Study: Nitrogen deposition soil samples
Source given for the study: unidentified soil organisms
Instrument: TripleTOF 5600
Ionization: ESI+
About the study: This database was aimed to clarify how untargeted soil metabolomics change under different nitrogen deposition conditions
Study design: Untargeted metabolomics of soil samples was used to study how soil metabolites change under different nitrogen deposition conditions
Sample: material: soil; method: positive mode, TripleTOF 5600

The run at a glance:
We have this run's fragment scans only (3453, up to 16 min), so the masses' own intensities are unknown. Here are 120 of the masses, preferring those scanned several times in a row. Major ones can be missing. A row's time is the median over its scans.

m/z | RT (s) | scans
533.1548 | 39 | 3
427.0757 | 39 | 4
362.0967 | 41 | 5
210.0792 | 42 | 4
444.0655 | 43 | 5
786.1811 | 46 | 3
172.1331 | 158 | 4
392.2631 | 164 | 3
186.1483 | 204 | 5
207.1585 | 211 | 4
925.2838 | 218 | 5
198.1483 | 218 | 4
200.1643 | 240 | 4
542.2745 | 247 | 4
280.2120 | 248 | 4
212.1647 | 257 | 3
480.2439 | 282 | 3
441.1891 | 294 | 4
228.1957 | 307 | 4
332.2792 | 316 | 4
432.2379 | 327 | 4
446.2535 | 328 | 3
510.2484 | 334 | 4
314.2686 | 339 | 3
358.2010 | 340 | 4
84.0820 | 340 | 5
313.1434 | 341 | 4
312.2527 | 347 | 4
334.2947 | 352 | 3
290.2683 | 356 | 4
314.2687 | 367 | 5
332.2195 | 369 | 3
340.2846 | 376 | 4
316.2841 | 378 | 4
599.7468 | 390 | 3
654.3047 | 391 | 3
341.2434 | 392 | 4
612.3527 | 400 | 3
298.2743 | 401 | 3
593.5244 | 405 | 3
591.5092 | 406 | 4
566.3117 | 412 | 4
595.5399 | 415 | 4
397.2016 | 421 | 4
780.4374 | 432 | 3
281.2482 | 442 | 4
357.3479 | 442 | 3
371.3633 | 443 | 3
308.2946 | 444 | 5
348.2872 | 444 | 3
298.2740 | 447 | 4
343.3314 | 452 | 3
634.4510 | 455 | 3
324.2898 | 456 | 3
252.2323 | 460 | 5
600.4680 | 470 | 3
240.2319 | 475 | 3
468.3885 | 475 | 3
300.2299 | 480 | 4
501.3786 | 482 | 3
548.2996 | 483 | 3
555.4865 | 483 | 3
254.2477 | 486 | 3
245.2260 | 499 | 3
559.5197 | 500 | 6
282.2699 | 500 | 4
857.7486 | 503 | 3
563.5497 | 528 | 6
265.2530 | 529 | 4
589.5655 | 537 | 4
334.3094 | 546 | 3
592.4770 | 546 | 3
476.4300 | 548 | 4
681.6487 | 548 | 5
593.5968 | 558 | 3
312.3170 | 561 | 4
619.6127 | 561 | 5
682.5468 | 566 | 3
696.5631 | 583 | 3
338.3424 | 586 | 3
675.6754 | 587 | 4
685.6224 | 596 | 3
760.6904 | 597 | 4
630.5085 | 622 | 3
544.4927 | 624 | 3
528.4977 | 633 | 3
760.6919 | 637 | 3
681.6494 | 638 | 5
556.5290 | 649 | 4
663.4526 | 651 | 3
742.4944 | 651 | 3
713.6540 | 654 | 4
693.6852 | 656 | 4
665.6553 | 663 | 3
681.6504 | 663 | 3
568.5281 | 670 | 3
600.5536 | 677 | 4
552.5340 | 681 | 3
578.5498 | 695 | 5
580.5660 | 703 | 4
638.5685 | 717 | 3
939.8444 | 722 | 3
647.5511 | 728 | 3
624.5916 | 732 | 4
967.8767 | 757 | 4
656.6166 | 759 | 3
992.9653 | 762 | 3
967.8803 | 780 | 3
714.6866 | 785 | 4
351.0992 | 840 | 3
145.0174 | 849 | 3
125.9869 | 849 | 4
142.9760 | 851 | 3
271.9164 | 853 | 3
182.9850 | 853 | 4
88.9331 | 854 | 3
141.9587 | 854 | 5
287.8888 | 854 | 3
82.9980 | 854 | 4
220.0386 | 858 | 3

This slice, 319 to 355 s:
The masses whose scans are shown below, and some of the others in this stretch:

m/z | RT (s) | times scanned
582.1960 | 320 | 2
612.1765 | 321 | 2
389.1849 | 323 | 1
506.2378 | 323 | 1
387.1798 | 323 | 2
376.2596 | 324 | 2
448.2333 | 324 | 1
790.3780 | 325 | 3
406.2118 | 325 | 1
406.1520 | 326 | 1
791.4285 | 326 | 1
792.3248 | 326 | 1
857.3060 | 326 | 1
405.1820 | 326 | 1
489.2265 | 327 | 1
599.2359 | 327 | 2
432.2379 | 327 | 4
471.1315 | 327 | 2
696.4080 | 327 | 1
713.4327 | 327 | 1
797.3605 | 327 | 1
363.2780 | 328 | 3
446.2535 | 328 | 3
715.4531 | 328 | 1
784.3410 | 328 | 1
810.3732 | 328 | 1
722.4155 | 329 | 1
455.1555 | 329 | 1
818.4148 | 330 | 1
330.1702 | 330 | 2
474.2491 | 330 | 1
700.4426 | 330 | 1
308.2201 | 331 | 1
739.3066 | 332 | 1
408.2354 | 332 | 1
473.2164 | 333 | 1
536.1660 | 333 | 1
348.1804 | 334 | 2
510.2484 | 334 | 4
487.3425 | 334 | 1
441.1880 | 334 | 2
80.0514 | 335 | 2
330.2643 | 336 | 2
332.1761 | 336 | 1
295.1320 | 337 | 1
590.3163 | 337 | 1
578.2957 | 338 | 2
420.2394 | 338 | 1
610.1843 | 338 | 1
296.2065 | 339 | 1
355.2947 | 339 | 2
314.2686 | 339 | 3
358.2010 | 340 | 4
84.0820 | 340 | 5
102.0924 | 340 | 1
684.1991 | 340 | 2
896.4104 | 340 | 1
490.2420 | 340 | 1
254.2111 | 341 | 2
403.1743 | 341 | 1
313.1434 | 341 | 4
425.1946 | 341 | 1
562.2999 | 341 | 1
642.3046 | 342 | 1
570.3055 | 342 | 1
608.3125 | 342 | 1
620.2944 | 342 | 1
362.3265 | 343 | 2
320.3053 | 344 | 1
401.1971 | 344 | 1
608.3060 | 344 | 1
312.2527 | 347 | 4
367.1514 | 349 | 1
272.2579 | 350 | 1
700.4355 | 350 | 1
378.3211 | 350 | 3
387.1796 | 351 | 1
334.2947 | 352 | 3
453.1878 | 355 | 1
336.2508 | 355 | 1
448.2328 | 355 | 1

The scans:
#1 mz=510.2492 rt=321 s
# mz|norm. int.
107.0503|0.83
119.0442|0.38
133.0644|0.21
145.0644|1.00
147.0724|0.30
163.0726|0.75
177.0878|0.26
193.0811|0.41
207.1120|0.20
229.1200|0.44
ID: The ion is C29H36NO7+. A better scan would help confirm this.

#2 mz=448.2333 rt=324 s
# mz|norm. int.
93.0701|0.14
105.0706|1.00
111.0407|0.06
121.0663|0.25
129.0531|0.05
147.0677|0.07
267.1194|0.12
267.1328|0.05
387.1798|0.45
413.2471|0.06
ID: Low-mass fragments fit 105.0706 C8H9+, 93.0701 C7H9+. Formula: undetermined. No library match.

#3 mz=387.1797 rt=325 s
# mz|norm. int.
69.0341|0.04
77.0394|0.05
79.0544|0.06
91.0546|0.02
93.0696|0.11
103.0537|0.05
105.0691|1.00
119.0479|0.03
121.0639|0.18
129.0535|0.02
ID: [M+H]+ of C22H26O6; best candidate, uncertain: Cc1ccc(C2OC3COC(c4ccc(C)cc4)OC3C(C(O)CO)O2)cc1.
Ranked candidates for C22H26O6 [M+H]+: Cc1ccc(C2OC3COC(c4ccc(C)cc4)OC3C(C(O)CO)O2)cc1: 0.50; Cc1ccc(C2OCC(C3OC(c4ccc(C)cc4)OC3C(O)CO)O2)cc1: 0.05; Cc1ccc(C2OCC(C(O)C(O)C3COC(c4ccc(C)cc4)O3)O2)cc1: 0.04; not listed: 0.41
Peaks: 69.0341: C4H5O+; 77.0394: C6H5+; 79.0544: C6H7+; 93.0696: C7H9+; 103.0537: C8H7+; 105.0691: C8H9+; 121.0639: C8H9O+

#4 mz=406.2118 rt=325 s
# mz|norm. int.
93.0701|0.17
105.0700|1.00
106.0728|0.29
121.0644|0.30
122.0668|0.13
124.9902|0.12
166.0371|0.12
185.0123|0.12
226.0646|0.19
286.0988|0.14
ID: Low-mass fragments fit 105.0700 C8H9+, 93.0701 C7H9+. Formula: undetermined. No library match.

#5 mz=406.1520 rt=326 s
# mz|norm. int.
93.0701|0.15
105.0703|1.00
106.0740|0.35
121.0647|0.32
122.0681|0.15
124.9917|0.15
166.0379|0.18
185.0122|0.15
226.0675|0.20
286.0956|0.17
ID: Low-mass fragments fit 105.0703 C8H9+, 93.0701 C7H9+. Formula: undetermined. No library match.

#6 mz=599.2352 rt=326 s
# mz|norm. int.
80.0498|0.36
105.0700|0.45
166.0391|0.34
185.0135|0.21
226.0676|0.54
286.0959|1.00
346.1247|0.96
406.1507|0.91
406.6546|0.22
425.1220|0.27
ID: Low-mass fragments fit 105.0700 C8H9+, 80.0498 C5H6N+. Formula: undetermined. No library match.

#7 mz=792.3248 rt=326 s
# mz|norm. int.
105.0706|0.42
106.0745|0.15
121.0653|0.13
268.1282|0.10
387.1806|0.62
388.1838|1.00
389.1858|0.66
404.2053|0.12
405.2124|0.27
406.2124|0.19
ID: Low-mass fragments fit 121.0653 C8H9O+, 105.0706 C8H9+. Formula: undetermined. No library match.

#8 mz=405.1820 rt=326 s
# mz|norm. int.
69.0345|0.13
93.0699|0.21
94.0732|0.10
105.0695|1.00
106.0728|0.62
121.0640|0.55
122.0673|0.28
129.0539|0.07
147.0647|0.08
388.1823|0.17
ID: Level 4: C21H28N2O4S | [M+H]+.
Peaks: 69.0345: C4H5O+; 93.0699: C7H9+; 105.0695: C8H9+; 121.0640: C8H9O+; 129.0539: C6H9O3+; 147.0647: C6H11O4+; 388.1823: C21H28N2O3S+•

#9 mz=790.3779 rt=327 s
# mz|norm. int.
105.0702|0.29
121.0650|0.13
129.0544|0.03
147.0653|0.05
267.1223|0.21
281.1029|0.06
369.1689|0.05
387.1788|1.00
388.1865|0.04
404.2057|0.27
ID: Elutes with scan 3, and the two masses fit one molecule, C22H26O6, as [M+H]+ there and [2M+NH4]+ here. The ion is then C44H56NO12+.
Peaks: 105.0702: C8H9+; 121.0650: C8H9O+; 147.0653: C6H11O4+; 267.1223: C14H19O5+; 281.1029: C14H17O6+; 369.1689: C22H25O5+; 387.1788: C22H27O6+; 404.2057: C22H30NO6+

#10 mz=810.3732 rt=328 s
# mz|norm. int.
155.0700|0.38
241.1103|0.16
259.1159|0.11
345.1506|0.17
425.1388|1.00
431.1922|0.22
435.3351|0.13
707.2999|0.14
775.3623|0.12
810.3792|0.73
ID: Likely CC(O)CC(=O)OC(C)CC(=O)OC(C)CC(=O)OC(C)CC(=O)OC(C)CC(=O)OC(C)CC(=O)OC(C)CC(=O)OC(C)CC(=O)OC(C)CC(=O)O (C36H56O19, [M+NH4]+).
Ranked candidates for C36H56O19 [M+NH4]+: CC(O)CC(=O)OC(C)CC(=O)OC(C)CC(=O)OC(C)CC(=O)OC(C)CC(=O)OC(C)CC(=O)OC(C)CC(=O)OC(C)CC(=O)OC(C)CC(=O)O: 0.71; not listed: 0.29
Peaks: 155.0700: C8H11O3+; 241.1103: C15H15NO2+•; 259.1159: C12H19O6+; 425.1388: C27H21O5+; 431.1922: C20H31O10+; 435.3351: C26H45NO4+•; 707.2999: C31H49NO17+•; 775.3623: C36H57NO17+•; 810.3792: C36H60NO19+ (precursor)

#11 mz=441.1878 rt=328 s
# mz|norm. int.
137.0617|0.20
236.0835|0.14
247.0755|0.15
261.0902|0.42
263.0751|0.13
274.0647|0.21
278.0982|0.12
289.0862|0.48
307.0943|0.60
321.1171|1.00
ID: Best ion formula, uncertain: C25H29O7+. A better scan would help confirm this. Some main peaks are unassigned, so the spectrum may be mixed.

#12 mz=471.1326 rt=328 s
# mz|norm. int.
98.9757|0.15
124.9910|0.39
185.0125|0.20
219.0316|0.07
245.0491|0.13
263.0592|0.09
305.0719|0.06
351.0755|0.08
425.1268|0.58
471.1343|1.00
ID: Precursor loses CH2O2 to 425.1268. Tentative formulas, best first: C22H23N4O6S+ 0.10. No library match.

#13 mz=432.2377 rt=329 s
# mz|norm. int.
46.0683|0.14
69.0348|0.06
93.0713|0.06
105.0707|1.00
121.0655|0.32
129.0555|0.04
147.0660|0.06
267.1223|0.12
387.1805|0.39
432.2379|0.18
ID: Best ion formula, uncertain: C24H34NO6+.
Peaks: 105.0707: C8H9+; 121.0655: C8H9O+; 129.0555: C6H9O3+; 147.0660: C6H11O4+; 267.1223: C14H19O5+ loss of C10H15NO; 387.1805: C22H27O6+ loss of C2H7N; 432.2379: C24H34NO6+ (precursor)

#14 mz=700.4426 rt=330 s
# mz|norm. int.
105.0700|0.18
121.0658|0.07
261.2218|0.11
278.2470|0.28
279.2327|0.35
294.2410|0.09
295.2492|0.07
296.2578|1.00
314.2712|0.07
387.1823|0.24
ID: Low-mass fragments fit 121.0658 C8H9O+, 105.0700 C8H9+. Tentative formulas, best first: C35H67NNaO9S+ 0.14. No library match.

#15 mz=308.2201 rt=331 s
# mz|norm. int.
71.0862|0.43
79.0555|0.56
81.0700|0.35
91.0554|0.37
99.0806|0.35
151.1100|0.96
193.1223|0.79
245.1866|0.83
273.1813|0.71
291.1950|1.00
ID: Best ion formula, uncertain: C18H30NO3+. A better scan would help confirm this.

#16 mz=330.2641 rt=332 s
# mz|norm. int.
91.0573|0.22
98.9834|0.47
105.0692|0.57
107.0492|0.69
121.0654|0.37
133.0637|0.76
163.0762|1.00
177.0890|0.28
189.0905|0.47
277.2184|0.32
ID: Best ion formula, uncertain: C18H36NO4+.
Peaks: 105.0692: C8H9+; 107.0492: C7H7O+; 121.0654: C8H9O+; 133.0637: C9H9O+; 163.0762: C10H11O2+

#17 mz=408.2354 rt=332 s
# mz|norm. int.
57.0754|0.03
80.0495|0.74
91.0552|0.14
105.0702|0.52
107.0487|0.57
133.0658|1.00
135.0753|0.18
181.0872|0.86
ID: The ion is C22H34NO6+.
Peaks: 91.0552: C7H7+; 105.0702: C8H9+; 107.0487: C7H7O+; 181.0872: C13H11N+•

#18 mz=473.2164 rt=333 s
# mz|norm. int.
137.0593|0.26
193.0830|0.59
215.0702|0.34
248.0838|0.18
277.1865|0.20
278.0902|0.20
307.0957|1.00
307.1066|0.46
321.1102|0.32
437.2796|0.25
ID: Best ion formula, uncertain: C26H33O8+. A better scan would help confirm this. Some main peaks are unassigned, so the spectrum may be mixed.

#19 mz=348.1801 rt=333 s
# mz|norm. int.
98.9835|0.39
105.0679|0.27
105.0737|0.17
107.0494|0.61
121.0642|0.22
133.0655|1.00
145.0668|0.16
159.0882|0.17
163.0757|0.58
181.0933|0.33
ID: The ion is C19H26NO5+.
Peaks: 107.0494: C7H7O+; 121.0642: C8H9O+; 133.0655: C9H9O+; 163.0757: C10H11O2+ loss of C9H15NO3

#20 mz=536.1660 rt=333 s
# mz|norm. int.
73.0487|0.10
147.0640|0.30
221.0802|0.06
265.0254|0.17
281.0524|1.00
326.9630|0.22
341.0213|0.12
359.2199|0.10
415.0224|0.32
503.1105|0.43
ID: Likely siloxane background ion.

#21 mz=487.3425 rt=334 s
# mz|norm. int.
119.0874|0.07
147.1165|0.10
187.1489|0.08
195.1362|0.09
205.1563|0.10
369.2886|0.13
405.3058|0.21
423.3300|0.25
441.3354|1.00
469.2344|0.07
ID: Best ion formula, uncertain: C30H47O5+. A better scan would help confirm this.
Ranked candidates for C30H46O5 [M+H]+: CC1CCC2(C(=O)O)CCC3(C)C(=CC(=O)C4C5(C)CC(O)C(O)C(C)(C)C5CCC43C)C2C1C: 0.07; Quinovic acid, CC1CCC2(C(=O)O)CCC3(C(=O)O)C(=CCC4C5(C)CCC(O)C(C)(C)C5CCC43C)C2C1C: 0.04; not listed: 0.89
Peaks: 147.1165: C11H15+; 187.1489: C14H19+; 441.3354: C29H45O3+ loss of CH2O2

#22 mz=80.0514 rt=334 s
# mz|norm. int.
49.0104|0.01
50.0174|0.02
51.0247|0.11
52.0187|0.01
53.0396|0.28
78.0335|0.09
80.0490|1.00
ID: The ion is C5H6N+.
Peaks: 53.0396: C4H5+ loss of HCN; 80.0490: C5H6N+ (precursor)

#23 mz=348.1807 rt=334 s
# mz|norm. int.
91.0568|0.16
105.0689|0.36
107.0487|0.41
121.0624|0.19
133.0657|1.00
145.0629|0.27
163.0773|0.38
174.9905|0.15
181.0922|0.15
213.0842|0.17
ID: Likely formula C19H22O5 ([M+NH4]+, ion C19H26NO5+). A better scan would help confirm this.
Ranked candidates for C19H22O5 [M+NH4]+: OCC(O)COc1ccc(Cc2ccc(OCC3CO3)cc2)cc1: 0.19; not listed: 0.81
Peaks: 105.0689: C8H9+; 107.0487: C7H7O+; 133.0657: C9H9O+

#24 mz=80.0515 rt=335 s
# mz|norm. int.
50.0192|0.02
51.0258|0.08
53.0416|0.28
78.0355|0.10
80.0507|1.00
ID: The ion is C5H6N+.

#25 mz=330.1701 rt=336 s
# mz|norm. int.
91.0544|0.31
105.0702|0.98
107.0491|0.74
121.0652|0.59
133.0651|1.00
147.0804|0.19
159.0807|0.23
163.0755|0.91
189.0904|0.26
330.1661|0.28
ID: Formula C19H20O4, ion [M+NH4]+. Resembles 2,2`-{Methylenebis[(4,1-phenylene)oxymethylene]}bis(oxirane) (c1cc(OCC2CO2)ccc1Cc1ccc(OCC2CO2)cc1) but not peak for peak; possibly an isomer.
Peaks: 91.0544: C7H7+; 107.0491: C7H7O+; 121.0652: C8H9O+; 133.0651: C9H9O+ loss of C10H15NO3; 147.0804: C10H11O+ loss of C9H13NO3; 159.0807: C11H11O+ loss of C8H13NO3; 163.0755: C10H11O2+ loss of C9H13NO2; 189.0904: C12H13O2+ loss of C7H11NO2; 330.1661: C19H24NO4+ (precursor)

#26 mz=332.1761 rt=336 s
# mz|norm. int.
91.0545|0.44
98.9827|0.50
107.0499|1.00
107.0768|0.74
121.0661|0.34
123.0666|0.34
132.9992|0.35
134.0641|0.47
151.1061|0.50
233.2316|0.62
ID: Low-mass fragments fit 107.0499 C7H7O+, 91.0545 C7H7+. Often a marker: 91.0545 (benzyl or tropylium); isomers are possible. Formula: undetermined. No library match.

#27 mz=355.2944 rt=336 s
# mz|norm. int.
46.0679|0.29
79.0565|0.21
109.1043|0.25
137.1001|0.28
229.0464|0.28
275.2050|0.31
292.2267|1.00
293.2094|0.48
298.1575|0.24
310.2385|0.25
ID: Best ion formula, uncertain: C20H39N2O3+. Some main peaks are unassigned, so the spectrum may be mixed.

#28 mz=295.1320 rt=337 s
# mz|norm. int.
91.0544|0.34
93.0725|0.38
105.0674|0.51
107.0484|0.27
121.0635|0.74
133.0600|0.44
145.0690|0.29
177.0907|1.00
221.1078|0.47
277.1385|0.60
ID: Low-mass fragments fit 91.0544 C7H7+. Often a marker: 91.0544 (benzyl or tropylium); isomers are possible. Formula: undetermined. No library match.

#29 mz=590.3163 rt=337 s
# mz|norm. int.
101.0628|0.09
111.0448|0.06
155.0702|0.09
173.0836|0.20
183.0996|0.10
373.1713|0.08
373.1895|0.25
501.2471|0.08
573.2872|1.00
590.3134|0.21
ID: The ion is C28H48NO12+.
Peaks: 111.0448: C6H7O2+; 155.0702: C8H11O3+; 173.0836: C11H11NO+•; 373.1713: C14H29O11+; 501.2471: C28H37O8+; 573.2872: C28H45O12+ loss of NH3; 590.3134: C28H48NO12+ (precursor)

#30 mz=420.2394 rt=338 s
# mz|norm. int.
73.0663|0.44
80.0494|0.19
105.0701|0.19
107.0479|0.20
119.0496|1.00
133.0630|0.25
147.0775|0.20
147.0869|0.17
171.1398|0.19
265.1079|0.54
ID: Best ion formula, uncertain: C23H34NO6+. A better scan would help confirm this.
Peaks: 105.0701: C8H9+; 119.0496: C8H7O+; 265.1079: C14H17O5+ loss of C9H17NO

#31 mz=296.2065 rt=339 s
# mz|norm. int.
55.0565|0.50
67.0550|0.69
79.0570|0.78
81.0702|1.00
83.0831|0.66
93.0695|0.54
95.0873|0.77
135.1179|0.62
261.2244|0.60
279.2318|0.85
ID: Low-mass fragments fit 93.0695 C7H9+, 81.0702 C6H9+, 67.0550 C5H7+. Formula: undetermined. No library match.

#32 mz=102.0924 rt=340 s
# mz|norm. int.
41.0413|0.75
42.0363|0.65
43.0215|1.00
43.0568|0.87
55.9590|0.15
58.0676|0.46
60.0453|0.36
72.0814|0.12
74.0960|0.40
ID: The ion is C5H12NO+. Some main peaks are unassigned, so the spectrum may be mixed.

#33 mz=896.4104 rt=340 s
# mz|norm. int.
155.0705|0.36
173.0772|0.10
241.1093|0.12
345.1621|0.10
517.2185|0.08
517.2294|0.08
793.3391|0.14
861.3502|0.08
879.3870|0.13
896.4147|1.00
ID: The ion is C40H66NO21+.
Peaks: 155.0705: C8H11O3+; 241.1093: C15H15NO2+•; 345.1621: C27H21+; 517.2185: C23H35NO12+•; 517.2294: C24H37O12+; 793.3391: C35H55NO19+•; 879.3870: C40H63O21+ loss of NH3; 896.4147: C40H66NO21+ (precursor)

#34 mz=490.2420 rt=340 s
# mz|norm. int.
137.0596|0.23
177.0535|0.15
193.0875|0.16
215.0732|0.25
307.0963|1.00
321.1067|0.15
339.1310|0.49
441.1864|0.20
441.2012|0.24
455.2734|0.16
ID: The ion is C26H36NO8+. A better scan would help confirm this.

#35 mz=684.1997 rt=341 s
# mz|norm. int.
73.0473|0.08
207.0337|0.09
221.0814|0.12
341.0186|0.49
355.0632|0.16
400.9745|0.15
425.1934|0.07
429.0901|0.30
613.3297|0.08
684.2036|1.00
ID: Likely siloxane background ion.

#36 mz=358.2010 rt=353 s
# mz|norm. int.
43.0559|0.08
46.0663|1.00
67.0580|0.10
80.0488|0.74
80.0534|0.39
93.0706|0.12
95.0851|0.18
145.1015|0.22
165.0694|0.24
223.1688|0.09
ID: Low-mass fragments fit 145.1015 C11H13+, 95.0851 C7H11+, 93.0706 C7H9+, 80.0488 C5H6N+. Formula: undetermined. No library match.

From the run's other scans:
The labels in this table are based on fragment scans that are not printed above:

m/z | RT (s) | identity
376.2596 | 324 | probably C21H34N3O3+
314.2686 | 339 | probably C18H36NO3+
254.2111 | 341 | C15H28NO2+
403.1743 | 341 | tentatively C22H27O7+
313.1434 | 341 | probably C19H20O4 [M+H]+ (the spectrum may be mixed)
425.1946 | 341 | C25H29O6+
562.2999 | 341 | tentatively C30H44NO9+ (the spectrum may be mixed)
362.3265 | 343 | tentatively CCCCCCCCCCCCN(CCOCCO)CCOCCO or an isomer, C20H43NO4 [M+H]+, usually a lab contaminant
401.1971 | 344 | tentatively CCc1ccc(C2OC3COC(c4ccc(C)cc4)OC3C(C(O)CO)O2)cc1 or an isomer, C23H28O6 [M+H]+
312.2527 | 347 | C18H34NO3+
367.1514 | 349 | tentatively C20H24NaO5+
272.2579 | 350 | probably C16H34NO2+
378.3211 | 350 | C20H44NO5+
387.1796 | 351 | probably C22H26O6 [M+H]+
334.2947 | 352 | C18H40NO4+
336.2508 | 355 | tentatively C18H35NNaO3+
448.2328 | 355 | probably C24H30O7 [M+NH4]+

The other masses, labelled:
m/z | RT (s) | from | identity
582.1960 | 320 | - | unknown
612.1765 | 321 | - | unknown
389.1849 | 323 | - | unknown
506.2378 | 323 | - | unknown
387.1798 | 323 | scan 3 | tentatively Cc1ccc(C2OC3COC(c4ccc(C)cc4)OC3C(C(O)CO)O2)cc1, C22H26O6 [M+H]+
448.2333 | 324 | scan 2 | unknown
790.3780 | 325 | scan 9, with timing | probably [2M+NH4]+ of the molecule that gives 387.1798 (C22H26O6)
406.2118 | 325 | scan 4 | unknown
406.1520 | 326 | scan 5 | unknown
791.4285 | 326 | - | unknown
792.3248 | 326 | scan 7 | unknown
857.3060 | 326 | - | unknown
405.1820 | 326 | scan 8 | probably C21H28N2O4S [M+H]+
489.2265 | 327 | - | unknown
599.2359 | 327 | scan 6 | unknown
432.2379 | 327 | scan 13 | tentatively C24H34NO6+
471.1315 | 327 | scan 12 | unknown
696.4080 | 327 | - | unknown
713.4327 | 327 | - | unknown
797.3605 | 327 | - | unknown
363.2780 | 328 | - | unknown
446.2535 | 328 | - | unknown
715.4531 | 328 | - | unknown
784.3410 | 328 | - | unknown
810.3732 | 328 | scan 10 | likely CC(O)CC(=O)OC(C)CC(=O)OC(C)CC(=O)OC(C)CC(=O)OC(C)CC(=O)OC(C)CC(=O)OC(C)CC(=O)OC(C)CC(=O)OC(C)CC(=O)O, C36H56O19 [M+NH4]+, usually a lab contaminant
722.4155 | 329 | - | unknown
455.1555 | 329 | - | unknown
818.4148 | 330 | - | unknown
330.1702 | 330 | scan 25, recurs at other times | tentatively 2,2`-{Methylenebis[(4,1-phenylene)oxymethylene]}bis(oxirane) or an isomer, C19H20O4 [M+NH4]+, usually a lab contaminant (perhaps background, or a peak's tail)
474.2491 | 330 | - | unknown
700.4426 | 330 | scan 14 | unknown
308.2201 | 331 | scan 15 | tentatively C18H30NO3+
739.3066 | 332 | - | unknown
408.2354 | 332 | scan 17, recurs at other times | C22H34NO6+ (perhaps background, or a peak's tail)
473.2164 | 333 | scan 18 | tentatively C26H33O8+ (the spectrum may be mixed)
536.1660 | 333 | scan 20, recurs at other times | probably a siloxane background ion (perhaps background, or a peak's tail)
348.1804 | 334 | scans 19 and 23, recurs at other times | probably C19H22O5 [M+NH4]+ (perhaps background, or a peak's tail)
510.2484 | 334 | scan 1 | probably C29H36NO7+
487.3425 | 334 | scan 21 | tentatively C30H47O5+
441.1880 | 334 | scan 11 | tentatively C25H29O7+ (the spectrum may be mixed)
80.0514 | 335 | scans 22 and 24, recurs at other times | C5H6N+ (perhaps background, or a peak's tail)
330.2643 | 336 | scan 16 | tentatively C18H36NO4+
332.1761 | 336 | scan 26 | unknown
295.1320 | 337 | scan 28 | unknown
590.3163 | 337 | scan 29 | C28H48NO12+
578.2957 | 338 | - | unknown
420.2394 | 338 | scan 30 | tentatively C23H34NO6+
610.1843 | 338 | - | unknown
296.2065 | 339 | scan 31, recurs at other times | unknown (perhaps background, or a peak's tail)
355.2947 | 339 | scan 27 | tentatively C20H39N2O3+ (the spectrum may be mixed)
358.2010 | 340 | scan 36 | unknown
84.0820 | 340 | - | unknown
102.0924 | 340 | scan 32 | probably C5H12NO+ (the spectrum may be mixed)
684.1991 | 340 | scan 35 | probably a siloxane background ion
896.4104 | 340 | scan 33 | C40H66NO21+
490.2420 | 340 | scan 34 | probably C26H36NO8+
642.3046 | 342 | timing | probably [2M+NH4]+ of the molecule that gives 313.1434 (C19H20O4)
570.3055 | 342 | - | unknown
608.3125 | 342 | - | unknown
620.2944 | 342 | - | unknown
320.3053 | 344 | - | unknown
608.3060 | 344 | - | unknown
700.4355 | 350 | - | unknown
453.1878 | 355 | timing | probably [M+Na]+ of the molecule that gives 448.2328 (C24H30O7)

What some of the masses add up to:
- At 323 s, 2 masses probably come from one molecule, tentatively Cc1ccc(C2OC3COC(c4ccc(C)cc4)OC3C(C(O)CO)O2)cc1 (C22H26O6): 387.1798 [M+H]+ and 790.3780 [2M+NH4]+.
- At 341 s, 2 masses probably come from one molecule, C19H20O4: 313.1434 [M+H]+ and 642.3046 [2M+NH4]+.
- At 355 s, 2 masses probably come from one molecule, C24H30O7: 448.2328 [M+NH4]+ and 453.1878 [M+Na]+.